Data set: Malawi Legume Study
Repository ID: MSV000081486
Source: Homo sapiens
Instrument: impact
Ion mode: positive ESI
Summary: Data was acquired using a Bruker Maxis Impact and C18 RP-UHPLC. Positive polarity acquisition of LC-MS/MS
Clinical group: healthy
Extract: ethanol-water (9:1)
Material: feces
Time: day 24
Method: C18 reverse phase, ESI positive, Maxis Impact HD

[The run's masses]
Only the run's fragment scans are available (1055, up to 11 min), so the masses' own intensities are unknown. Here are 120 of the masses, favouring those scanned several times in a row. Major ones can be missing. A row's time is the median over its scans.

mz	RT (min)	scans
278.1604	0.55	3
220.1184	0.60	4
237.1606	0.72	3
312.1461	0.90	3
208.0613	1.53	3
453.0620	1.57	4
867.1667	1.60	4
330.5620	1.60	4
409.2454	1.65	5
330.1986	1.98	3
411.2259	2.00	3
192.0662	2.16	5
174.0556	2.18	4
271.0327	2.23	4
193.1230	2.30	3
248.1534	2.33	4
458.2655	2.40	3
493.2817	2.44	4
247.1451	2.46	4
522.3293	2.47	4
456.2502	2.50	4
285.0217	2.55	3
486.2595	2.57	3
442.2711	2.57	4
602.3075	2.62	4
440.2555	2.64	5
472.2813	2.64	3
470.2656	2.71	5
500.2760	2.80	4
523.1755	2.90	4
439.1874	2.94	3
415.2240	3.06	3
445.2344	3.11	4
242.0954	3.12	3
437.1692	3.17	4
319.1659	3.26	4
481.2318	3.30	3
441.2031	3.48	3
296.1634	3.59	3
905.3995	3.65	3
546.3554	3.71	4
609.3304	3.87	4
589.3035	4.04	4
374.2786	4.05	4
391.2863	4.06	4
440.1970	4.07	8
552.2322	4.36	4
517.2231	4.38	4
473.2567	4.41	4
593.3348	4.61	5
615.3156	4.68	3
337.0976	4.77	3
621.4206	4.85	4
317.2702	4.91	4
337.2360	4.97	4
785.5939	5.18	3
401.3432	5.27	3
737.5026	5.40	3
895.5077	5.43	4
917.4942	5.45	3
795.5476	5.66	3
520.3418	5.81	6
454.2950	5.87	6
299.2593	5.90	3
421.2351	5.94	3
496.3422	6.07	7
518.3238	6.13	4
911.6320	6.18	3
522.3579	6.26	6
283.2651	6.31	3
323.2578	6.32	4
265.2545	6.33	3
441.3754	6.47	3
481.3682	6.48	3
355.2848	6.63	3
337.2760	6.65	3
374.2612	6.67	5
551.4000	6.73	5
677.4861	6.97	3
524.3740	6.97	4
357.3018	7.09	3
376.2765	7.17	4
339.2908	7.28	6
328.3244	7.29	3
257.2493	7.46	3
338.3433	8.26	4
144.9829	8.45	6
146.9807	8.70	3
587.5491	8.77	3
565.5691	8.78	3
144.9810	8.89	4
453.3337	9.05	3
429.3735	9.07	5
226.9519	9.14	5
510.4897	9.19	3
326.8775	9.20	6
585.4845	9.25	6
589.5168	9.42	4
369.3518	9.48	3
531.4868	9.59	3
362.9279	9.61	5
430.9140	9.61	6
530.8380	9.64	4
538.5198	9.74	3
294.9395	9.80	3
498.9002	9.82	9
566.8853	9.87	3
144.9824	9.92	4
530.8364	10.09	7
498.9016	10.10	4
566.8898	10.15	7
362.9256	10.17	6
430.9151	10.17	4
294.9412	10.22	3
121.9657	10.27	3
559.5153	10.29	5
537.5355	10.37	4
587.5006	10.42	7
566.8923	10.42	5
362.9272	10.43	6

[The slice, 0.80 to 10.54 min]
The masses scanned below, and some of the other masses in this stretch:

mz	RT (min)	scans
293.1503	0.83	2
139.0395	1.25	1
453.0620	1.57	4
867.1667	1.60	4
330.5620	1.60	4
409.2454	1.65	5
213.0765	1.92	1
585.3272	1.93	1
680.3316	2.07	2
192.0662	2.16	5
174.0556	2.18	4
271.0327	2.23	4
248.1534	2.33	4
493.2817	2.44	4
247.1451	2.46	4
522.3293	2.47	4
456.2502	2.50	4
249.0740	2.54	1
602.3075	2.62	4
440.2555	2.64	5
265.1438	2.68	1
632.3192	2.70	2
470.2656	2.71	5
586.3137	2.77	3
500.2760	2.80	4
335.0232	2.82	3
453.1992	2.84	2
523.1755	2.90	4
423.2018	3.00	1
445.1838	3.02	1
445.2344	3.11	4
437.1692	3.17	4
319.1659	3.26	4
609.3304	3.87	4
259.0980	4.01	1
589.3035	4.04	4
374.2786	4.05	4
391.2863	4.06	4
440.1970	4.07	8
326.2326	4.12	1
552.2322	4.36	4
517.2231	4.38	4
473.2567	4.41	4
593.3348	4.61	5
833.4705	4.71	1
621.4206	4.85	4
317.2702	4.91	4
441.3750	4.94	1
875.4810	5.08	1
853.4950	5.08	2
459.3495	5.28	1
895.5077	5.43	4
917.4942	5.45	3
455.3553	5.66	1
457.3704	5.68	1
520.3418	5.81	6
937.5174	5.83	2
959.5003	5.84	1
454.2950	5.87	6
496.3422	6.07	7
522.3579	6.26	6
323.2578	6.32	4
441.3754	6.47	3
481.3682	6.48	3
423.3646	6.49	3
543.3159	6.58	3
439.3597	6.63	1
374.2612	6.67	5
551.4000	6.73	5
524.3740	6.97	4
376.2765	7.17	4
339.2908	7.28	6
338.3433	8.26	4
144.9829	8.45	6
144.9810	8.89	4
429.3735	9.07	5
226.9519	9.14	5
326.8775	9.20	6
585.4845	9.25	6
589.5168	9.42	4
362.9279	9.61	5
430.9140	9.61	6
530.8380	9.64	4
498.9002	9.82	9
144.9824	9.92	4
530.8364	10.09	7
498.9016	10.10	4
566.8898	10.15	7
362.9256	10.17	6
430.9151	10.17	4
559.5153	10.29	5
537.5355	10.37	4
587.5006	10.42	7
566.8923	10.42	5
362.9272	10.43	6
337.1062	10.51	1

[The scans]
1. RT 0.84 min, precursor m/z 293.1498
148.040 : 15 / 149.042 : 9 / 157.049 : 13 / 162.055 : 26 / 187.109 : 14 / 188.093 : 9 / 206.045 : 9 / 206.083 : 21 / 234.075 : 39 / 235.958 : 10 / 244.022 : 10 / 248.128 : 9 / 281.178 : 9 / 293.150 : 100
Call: Best ion formula, uncertain: C15H21N2O4+.

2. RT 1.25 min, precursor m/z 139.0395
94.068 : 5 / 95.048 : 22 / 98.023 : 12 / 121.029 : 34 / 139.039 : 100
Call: C7H7O3+; most likely C7H6O3 as [M+H]+. No structure assigned.
Annotated peaks:
- 139.039: C7H7O3+ (precursor)
- 121.029: C7H5O2+ (loss of H2O)
- 95.048: C6H7O+ (loss of CO2)
Structure candidates for C7H6O3 [M+H]+, most likely first:
- 5-oxocyclohexa-1,3-diene-1-carboxylic acid, O=C1C=CC=C(C(=O)O)C1 0.07
- 4-Hydroxybenzoic acid, O=C(O)c1ccc(O)cc1 0.04
- something else 0.89

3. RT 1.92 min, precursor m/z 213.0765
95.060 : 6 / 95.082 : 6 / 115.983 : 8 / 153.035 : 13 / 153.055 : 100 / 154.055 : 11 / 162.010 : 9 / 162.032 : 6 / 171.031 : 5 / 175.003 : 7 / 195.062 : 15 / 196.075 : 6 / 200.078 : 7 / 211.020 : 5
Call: C10H13O5+; most likely C10H12O5 as [M+H]+. No structure assigned.
Annotated peaks:
- 153.055: C8H9O3+ (loss of C2H4O2)

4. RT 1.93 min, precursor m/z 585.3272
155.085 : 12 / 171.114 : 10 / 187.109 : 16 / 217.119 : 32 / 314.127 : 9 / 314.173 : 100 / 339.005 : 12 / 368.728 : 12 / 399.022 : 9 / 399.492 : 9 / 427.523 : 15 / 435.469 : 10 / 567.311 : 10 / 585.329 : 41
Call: C26H45N6O9+; most likely C26H44N6O9 as [M+H]+. No structure assigned. This scan alone may not settle the call.
Annotated peaks:
- 585.329: C26H45N6O9+ (precursor)
- 567.311: C26H43N6O8+ (loss of H2O)
- 155.085: C12H11+
Structure candidates for C26H44N6O9 [M+H]+, most likely first:
- CC(N)C(=O)NC(C(=O)NC(C(=O)N1CCCC1C(=O)N1CCCC1C(=O)NC(C(=O)O)C(C)O)C(C)O)C(C)C (in silico) 0.12
- something else 0.88

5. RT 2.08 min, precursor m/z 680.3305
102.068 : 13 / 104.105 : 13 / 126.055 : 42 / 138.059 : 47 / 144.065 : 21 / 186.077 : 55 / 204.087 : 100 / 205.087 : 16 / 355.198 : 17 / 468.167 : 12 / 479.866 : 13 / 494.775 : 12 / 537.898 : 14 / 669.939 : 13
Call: Best ion formula, uncertain: C34H50NO13+.
Annotated peaks:
- 355.198: C15H31O9+
- 205.087: C12H13O3+
- 204.087: C8H14NO5+
- 186.077: C8H12NO4+
- 144.065: C6H10NO3+
- 126.055: C6H8NO2+

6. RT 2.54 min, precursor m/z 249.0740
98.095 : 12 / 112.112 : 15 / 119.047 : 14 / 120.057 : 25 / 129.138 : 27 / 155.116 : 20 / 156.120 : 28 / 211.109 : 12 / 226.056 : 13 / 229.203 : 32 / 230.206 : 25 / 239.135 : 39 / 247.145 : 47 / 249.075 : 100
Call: Small ions: 98.095 C6H12N+.

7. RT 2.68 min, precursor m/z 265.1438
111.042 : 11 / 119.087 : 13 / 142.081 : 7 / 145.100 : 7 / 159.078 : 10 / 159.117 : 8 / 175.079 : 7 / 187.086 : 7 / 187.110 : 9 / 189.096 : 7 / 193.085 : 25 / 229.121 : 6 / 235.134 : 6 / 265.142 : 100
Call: Composition C15H21O4+; not identified further.

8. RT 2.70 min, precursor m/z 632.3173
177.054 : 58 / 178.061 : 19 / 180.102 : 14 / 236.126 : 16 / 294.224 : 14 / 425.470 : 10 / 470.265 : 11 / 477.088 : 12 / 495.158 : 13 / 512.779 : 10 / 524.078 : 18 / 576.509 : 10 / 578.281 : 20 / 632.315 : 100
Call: Losses from the precursor: C6H10O5 to 470.265.

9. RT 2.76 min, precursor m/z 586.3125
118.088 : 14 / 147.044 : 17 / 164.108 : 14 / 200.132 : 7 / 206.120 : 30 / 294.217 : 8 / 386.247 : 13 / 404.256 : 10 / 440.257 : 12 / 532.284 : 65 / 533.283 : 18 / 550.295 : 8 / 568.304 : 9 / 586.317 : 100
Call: Losses from the precursor: H2O to 568.304, 2 H2O to 550.295, 3 H2O to 532.284, C6H10O4 to 440.257. Small ions: 118.088 C5H12NO2+.

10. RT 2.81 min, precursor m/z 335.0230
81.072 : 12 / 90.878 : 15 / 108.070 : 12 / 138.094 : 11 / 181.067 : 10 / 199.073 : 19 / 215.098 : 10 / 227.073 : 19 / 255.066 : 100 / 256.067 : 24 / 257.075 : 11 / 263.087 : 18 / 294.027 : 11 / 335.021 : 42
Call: Best ion formula, uncertain: C15H11O7S+.

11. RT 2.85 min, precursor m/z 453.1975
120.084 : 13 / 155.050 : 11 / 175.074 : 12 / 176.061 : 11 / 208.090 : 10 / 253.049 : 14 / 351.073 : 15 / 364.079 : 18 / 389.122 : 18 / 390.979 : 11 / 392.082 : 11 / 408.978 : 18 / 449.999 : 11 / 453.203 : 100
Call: Best ion formula, uncertain: C23H30N2NaO6+. Another ion of the same compound would help confirm this.

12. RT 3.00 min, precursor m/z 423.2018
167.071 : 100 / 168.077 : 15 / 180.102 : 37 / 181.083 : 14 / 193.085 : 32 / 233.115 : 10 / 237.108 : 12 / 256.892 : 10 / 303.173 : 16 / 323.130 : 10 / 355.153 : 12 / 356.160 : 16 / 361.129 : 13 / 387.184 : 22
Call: C22H31O8+; most likely C22H30O8 as [M+H]+. No structure assigned.
Annotated peaks:
- 387.184: C22H27O6+ (loss of 2 H2O)
- 361.129: C19H21O7+
- 355.153: C21H23O5+
- 323.130: C20H19O4+
- 193.085: C11H13O3+
- 167.071: C9H11O3+
Structure candidates for C22H30O8 [M+H]+, most likely first:
- 5,5'-Dimethoxysecoisolariciresinol, COc1cc(CC(CO)C(CO)Cc2cc(OC)c(O)c(OC)c2)cc(OC)c1O 0.39
- 1,4-bis(3,4,5-trimethoxyphenyl)butane-1,4-diol, COc1cc(C(O)CCC(O)c2cc(OC)c(OC)c(OC)c2)cc(OC)c1OC 0.03
- something else 0.58

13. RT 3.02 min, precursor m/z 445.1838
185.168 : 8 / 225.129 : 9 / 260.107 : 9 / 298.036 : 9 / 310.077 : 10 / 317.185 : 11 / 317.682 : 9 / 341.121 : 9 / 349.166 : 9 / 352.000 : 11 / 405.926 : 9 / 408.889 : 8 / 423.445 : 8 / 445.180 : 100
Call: Elutes with scan 12, and the two masses fit one molecule, C22H30O8, as [M+H]+ there and [M+Na]+ here. That would make the ion C22H30NaO8+.

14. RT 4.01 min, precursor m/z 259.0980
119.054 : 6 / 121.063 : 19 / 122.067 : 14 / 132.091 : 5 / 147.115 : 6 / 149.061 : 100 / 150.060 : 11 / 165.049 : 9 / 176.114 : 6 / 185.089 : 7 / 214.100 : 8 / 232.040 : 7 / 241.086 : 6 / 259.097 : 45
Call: C15H15O4+; most likely C15H14O4 as [M+H]+. No structure assigned.
Annotated peaks:
- 259.097: C15H15O4+ (precursor)
- 241.086: C15H13O3+ (loss of H2O)
- 149.061: C9H9O2+
Structure candidates for C15H14O4 [M+H]+, most likely first:
- (4-hydroxyphenyl) 4-ethoxybenzoate, CCOc1ccc(C(=O)Oc2ccc(O)cc2)cc1 0.10
- something else 0.90

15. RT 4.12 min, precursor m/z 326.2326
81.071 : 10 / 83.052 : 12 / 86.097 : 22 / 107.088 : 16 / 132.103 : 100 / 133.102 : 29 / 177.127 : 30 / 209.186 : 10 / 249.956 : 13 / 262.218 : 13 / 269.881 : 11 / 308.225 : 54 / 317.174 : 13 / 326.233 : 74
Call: C18H32NO4+; most likely C18H31NO4 as [M+H]+. No structure assigned.
Annotated peaks:
- 326.233: C18H32NO4+ (precursor)
- 262.218: C17H28NO+ (loss of CH2O2 + H2O)
- 177.127: C12H17O+
- 133.102: C10H13+
- 132.103: C6H14NO2+
- 86.097: C5H12N+

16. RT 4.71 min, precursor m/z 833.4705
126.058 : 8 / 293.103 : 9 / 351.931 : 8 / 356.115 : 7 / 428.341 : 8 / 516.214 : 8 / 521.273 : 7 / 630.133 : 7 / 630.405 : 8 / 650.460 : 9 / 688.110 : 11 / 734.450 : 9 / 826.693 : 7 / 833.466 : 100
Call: Best ion formula, uncertain: C43H70NaO14+. This scan alone may not settle the call.

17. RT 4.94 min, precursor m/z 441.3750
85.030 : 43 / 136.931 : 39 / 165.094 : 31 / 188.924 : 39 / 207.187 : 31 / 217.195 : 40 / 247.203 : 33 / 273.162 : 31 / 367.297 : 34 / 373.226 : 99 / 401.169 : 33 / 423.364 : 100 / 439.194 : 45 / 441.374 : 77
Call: Best ion formula, uncertain: C30H49O2+. Much of the strong signal is not assigned to this ion.

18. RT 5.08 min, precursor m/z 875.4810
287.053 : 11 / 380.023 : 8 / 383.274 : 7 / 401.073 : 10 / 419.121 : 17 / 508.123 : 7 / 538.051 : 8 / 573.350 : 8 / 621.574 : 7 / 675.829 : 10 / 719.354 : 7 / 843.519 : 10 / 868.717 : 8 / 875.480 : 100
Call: Best ion formula, uncertain: C45H72NaO15+. This scan alone may not settle the call.

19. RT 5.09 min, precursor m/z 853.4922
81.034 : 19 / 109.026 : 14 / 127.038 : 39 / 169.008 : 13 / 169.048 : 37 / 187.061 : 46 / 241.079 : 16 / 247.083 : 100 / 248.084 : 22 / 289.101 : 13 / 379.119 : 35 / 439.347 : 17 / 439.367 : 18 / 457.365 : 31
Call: Best ion formula, uncertain: C45H73O15+.
Annotated peaks:
- 457.365: C30H49O3+
- 379.119: C22H19O6+
- 289.101: C23H13+
- 247.083: C10H15O7+
- 187.061: C8H11O5+
- 127.038: C6H7O3+
- 81.034: C5H5O+

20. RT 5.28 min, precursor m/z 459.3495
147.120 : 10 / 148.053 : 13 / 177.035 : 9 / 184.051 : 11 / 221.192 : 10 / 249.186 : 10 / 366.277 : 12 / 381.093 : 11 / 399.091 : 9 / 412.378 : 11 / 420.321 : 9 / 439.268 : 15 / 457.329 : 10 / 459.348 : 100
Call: Best ion formula, uncertain: C29H47O4+. This scan alone may not settle the call.

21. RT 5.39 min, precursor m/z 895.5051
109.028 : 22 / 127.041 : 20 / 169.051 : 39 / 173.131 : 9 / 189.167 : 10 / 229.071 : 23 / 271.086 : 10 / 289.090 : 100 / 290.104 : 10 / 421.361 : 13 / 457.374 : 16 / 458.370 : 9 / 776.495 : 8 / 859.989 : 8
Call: Best ion formula, uncertain: C47H75O16+. This scan alone may not settle the call.
Annotated peaks:
- 289.090: C12H17O8+
- 229.071: C10H13O6+
- 169.051: C8H9O4+
- 109.028: C6H5O2+

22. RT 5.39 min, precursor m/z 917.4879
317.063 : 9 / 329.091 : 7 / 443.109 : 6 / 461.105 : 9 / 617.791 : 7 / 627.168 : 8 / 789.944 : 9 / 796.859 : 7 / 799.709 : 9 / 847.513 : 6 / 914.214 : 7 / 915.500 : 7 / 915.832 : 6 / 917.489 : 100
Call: Best ion formula, uncertain: C47H74NaO16+.

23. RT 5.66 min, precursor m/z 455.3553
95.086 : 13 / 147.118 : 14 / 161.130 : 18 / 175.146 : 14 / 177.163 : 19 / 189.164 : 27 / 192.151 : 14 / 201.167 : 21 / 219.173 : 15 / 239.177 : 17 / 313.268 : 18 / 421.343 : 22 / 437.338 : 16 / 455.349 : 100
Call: Composition C30H47O3+; not identified further. This scan alone may not settle the call.

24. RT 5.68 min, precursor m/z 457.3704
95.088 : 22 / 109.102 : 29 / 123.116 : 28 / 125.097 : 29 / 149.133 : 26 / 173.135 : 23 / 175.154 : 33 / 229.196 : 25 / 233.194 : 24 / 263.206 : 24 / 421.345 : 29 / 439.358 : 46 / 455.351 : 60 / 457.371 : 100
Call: Best ion formula, uncertain: C30H49O3+.

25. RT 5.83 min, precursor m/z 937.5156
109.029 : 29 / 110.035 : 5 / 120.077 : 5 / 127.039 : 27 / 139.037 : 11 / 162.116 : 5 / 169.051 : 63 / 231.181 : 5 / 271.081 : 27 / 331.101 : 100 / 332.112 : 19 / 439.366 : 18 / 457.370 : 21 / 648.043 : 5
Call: C49H77O17+; most likely C49H76O17 as [M+H]+. No structure assigned.
Annotated peaks:
- 457.370: C30H49O3+
- 331.101: C14H19O9+
- 271.081: C12H15O7+
- 169.051: C8H9O4+
- 127.039: C6H7O3+
- 109.029: C6H5O2+

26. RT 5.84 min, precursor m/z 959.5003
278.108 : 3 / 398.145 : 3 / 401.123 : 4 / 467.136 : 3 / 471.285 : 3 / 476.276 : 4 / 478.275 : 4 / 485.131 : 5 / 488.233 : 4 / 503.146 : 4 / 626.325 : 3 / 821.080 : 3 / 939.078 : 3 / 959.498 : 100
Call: Appears at about the same time as scan 25, and the two masses fit one molecule, C49H76O17, as [M+H]+ there and [M+Na]+ here. The ion is then C49H76NaO17+.
Annotated peaks:
- 959.498: C49H76NaO17+ (precursor)
- 471.285: C30H40NaO3+

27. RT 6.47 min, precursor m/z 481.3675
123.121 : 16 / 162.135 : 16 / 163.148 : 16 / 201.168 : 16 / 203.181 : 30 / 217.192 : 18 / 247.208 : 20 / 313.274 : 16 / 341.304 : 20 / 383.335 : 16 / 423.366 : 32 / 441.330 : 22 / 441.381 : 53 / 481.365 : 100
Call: Best ion formula, uncertain: C30H50NaO3+. This scan alone may not settle the call.

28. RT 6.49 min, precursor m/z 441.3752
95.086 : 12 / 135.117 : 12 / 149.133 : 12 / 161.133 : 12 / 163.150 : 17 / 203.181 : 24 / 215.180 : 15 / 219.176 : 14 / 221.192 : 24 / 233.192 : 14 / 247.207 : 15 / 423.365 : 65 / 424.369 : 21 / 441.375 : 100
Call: C30H48O2, [M+H]+: Soyaspongenol C or an isomer (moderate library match). C12(C)CCC(O)C(C)(CO)C1CCC1(C)C2CC=C2C3CC(C)(C)C=CC3(C)CCC21C.
Annotated peaks:
- 441.375: C30H49O2+ (precursor)
- 423.365: C30H47O+ (loss of H2O)
- 247.207: C17H27O+
- 233.192: C16H25O+
- 221.192: C15H25O+
- 219.176: C15H23O+
- 215.180: C16H23+
- 203.181: C15H23+
- 161.133: C12H17+
- 149.133: C11H17+
- 135.117: C10H15+
- 95.086: C7H11+

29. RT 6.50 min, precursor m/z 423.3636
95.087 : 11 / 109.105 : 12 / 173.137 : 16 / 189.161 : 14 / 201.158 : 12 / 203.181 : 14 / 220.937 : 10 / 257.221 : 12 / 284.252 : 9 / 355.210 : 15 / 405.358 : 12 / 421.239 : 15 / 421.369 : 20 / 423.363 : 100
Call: Elutes with scan 28, and together they fit one molecule, C30H48O2, as [M+H]+ there and [M+H-H2O]+ here. So this ion is probably C30H47O+.

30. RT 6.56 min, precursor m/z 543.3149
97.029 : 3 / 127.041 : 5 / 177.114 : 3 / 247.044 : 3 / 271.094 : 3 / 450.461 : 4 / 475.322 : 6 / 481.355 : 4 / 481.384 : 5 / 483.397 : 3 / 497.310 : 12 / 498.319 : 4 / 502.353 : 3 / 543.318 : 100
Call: Losses from the precursor: CH2O2 to 497.310.

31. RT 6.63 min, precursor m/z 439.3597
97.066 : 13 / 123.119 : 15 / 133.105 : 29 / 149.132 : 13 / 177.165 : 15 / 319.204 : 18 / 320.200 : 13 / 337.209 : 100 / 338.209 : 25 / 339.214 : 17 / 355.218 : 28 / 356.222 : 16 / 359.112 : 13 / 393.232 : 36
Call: Best ion formula, uncertain: C30H47O2+. This scan alone may not settle the call. Much of the strong signal is not assigned to this ion.

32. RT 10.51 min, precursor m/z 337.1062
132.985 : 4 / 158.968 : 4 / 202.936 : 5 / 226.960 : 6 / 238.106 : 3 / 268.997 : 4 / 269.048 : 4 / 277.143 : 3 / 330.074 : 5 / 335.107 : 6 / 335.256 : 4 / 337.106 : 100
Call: Best ion formula, uncertain: C18H18NaO5+. This scan alone may not settle the call.

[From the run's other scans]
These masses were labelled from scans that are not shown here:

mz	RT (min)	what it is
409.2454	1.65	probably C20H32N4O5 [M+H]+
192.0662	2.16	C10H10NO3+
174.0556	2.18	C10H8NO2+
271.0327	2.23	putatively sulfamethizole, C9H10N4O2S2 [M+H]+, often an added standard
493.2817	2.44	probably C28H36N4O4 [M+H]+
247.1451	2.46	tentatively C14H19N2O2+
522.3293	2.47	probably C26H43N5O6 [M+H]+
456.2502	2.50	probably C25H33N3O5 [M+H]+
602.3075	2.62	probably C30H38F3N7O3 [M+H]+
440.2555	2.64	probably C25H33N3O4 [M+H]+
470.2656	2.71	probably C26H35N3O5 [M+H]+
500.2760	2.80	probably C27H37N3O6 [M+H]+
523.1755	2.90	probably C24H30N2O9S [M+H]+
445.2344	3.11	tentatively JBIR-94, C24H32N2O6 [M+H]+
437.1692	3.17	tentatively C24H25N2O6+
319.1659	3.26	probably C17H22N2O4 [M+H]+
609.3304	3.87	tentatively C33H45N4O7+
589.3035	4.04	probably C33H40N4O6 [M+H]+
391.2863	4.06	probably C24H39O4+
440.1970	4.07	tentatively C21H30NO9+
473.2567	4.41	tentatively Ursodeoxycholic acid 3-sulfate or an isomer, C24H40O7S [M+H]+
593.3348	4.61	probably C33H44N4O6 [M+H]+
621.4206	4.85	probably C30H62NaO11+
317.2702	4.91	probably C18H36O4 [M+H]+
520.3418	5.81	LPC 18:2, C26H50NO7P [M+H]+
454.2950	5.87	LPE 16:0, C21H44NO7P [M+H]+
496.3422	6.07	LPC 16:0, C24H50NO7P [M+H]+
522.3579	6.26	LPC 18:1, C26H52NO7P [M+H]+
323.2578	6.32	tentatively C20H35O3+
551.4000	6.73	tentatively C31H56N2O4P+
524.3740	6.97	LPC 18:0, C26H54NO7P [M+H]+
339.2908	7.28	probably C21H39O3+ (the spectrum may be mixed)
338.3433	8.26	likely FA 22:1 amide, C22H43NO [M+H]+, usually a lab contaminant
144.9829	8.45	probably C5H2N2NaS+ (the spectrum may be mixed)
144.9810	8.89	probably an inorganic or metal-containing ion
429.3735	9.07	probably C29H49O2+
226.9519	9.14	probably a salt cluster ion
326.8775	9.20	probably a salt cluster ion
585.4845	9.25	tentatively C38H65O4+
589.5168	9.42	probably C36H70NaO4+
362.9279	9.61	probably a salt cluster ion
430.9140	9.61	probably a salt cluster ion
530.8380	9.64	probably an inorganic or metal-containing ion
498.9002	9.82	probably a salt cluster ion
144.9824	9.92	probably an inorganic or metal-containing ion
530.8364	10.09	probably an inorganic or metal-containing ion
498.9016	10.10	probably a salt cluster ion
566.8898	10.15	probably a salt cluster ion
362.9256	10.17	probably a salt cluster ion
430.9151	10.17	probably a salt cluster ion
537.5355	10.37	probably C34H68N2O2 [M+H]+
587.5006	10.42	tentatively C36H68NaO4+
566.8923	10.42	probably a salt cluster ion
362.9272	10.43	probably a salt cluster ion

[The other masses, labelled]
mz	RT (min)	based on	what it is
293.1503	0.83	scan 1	tentatively C15H21N2O4+
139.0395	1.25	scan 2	probably C7H6O3 [M+H]+
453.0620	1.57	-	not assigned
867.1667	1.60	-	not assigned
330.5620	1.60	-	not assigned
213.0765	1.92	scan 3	probably C10H12O5 [M+H]+
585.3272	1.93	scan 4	probably C26H44N6O9 [M+H]+
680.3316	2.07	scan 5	tentatively C34H50NO13+
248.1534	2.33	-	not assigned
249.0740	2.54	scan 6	not assigned
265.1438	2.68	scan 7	probably C15H21O4+
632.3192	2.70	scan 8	not assigned
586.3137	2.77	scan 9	not assigned
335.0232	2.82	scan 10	tentatively C15H11O7S+
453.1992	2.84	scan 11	tentatively C23H30N2NaO6+
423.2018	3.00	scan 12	probably C22H30O8 [M+H]+
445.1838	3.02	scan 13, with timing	probably [M+Na]+ of the molecule that gives 423.2018 (C22H30O8)
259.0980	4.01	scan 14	probably C15H14O4 [M+H]+
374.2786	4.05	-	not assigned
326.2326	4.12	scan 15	probably C18H31NO4 [M+H]+
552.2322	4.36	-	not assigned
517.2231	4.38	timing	probably [M+2Na-H]+ of the molecule that gives 473.2567 (tentatively Ursodeoxycholic acid 3-sulfate or an isomer)
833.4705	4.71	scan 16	tentatively C43H70NaO14+
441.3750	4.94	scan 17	tentatively C30H49O2+ (the spectrum may be mixed)
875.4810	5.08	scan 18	tentatively C45H72NaO15+
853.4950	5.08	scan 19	tentatively C45H73O15+
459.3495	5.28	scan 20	tentatively C29H47O4+
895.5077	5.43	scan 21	tentatively C47H75O16+
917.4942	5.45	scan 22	tentatively C47H74NaO16+
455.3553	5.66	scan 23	probably C30H47O3+
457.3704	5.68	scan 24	tentatively C30H49O3+
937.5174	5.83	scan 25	probably C49H76O17 [M+H]+
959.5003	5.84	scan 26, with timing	probably [M+Na]+ of the molecule that gives 937.5174 (C49H76O17)
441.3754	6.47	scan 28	tentatively Soyaspongenol C or an isomer, C30H48O2 [M+H]+
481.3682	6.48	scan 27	tentatively C30H50NaO3+
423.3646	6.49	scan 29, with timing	probably [M+H-H2O]+ of the molecule that gives 441.3754 (tentatively Soyaspongenol C or an isomer)
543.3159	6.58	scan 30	not assigned
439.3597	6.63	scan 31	tentatively C30H47O2+ (the spectrum may be mixed)
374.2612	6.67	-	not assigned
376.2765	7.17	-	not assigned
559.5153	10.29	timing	probably [M+Na]+ of the molecule that gives 537.5355 (C34H68N2O2)
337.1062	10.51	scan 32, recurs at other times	tentatively C18H18NaO5+ (perhaps background, or a peak's tail)

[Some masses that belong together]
- At 3.00 min, 2 masses probably come from one molecule, C22H30O8: 423.2018 [M+H]+ and 445.1838 [M+Na]+.
- At 4.41 min, 2 masses probably come from one molecule, tentatively Ursodeoxycholic acid 3-sulfate or an isomer (C24H40O7S): 473.2567 [M+H]+ and 517.2231 [M+2Na-H]+.
- At 5.83 min, 2 masses probably come from one molecule, C49H76O17: 937.5174 [M+H]+ and 959.5003 [M+Na]+.
- At 6.47 min, 2 masses probably come from one molecule, tentatively Soyaspongenol C or an isomer (C30H48O2): 441.3754 [M+H]+ and 423.3646 [M+H-H2O]+.
- At 10.37 min, 2 masses probably come from one molecule, C34H68N2O2: 537.5355 [M+H]+ and 559.5153 [M+Na]+.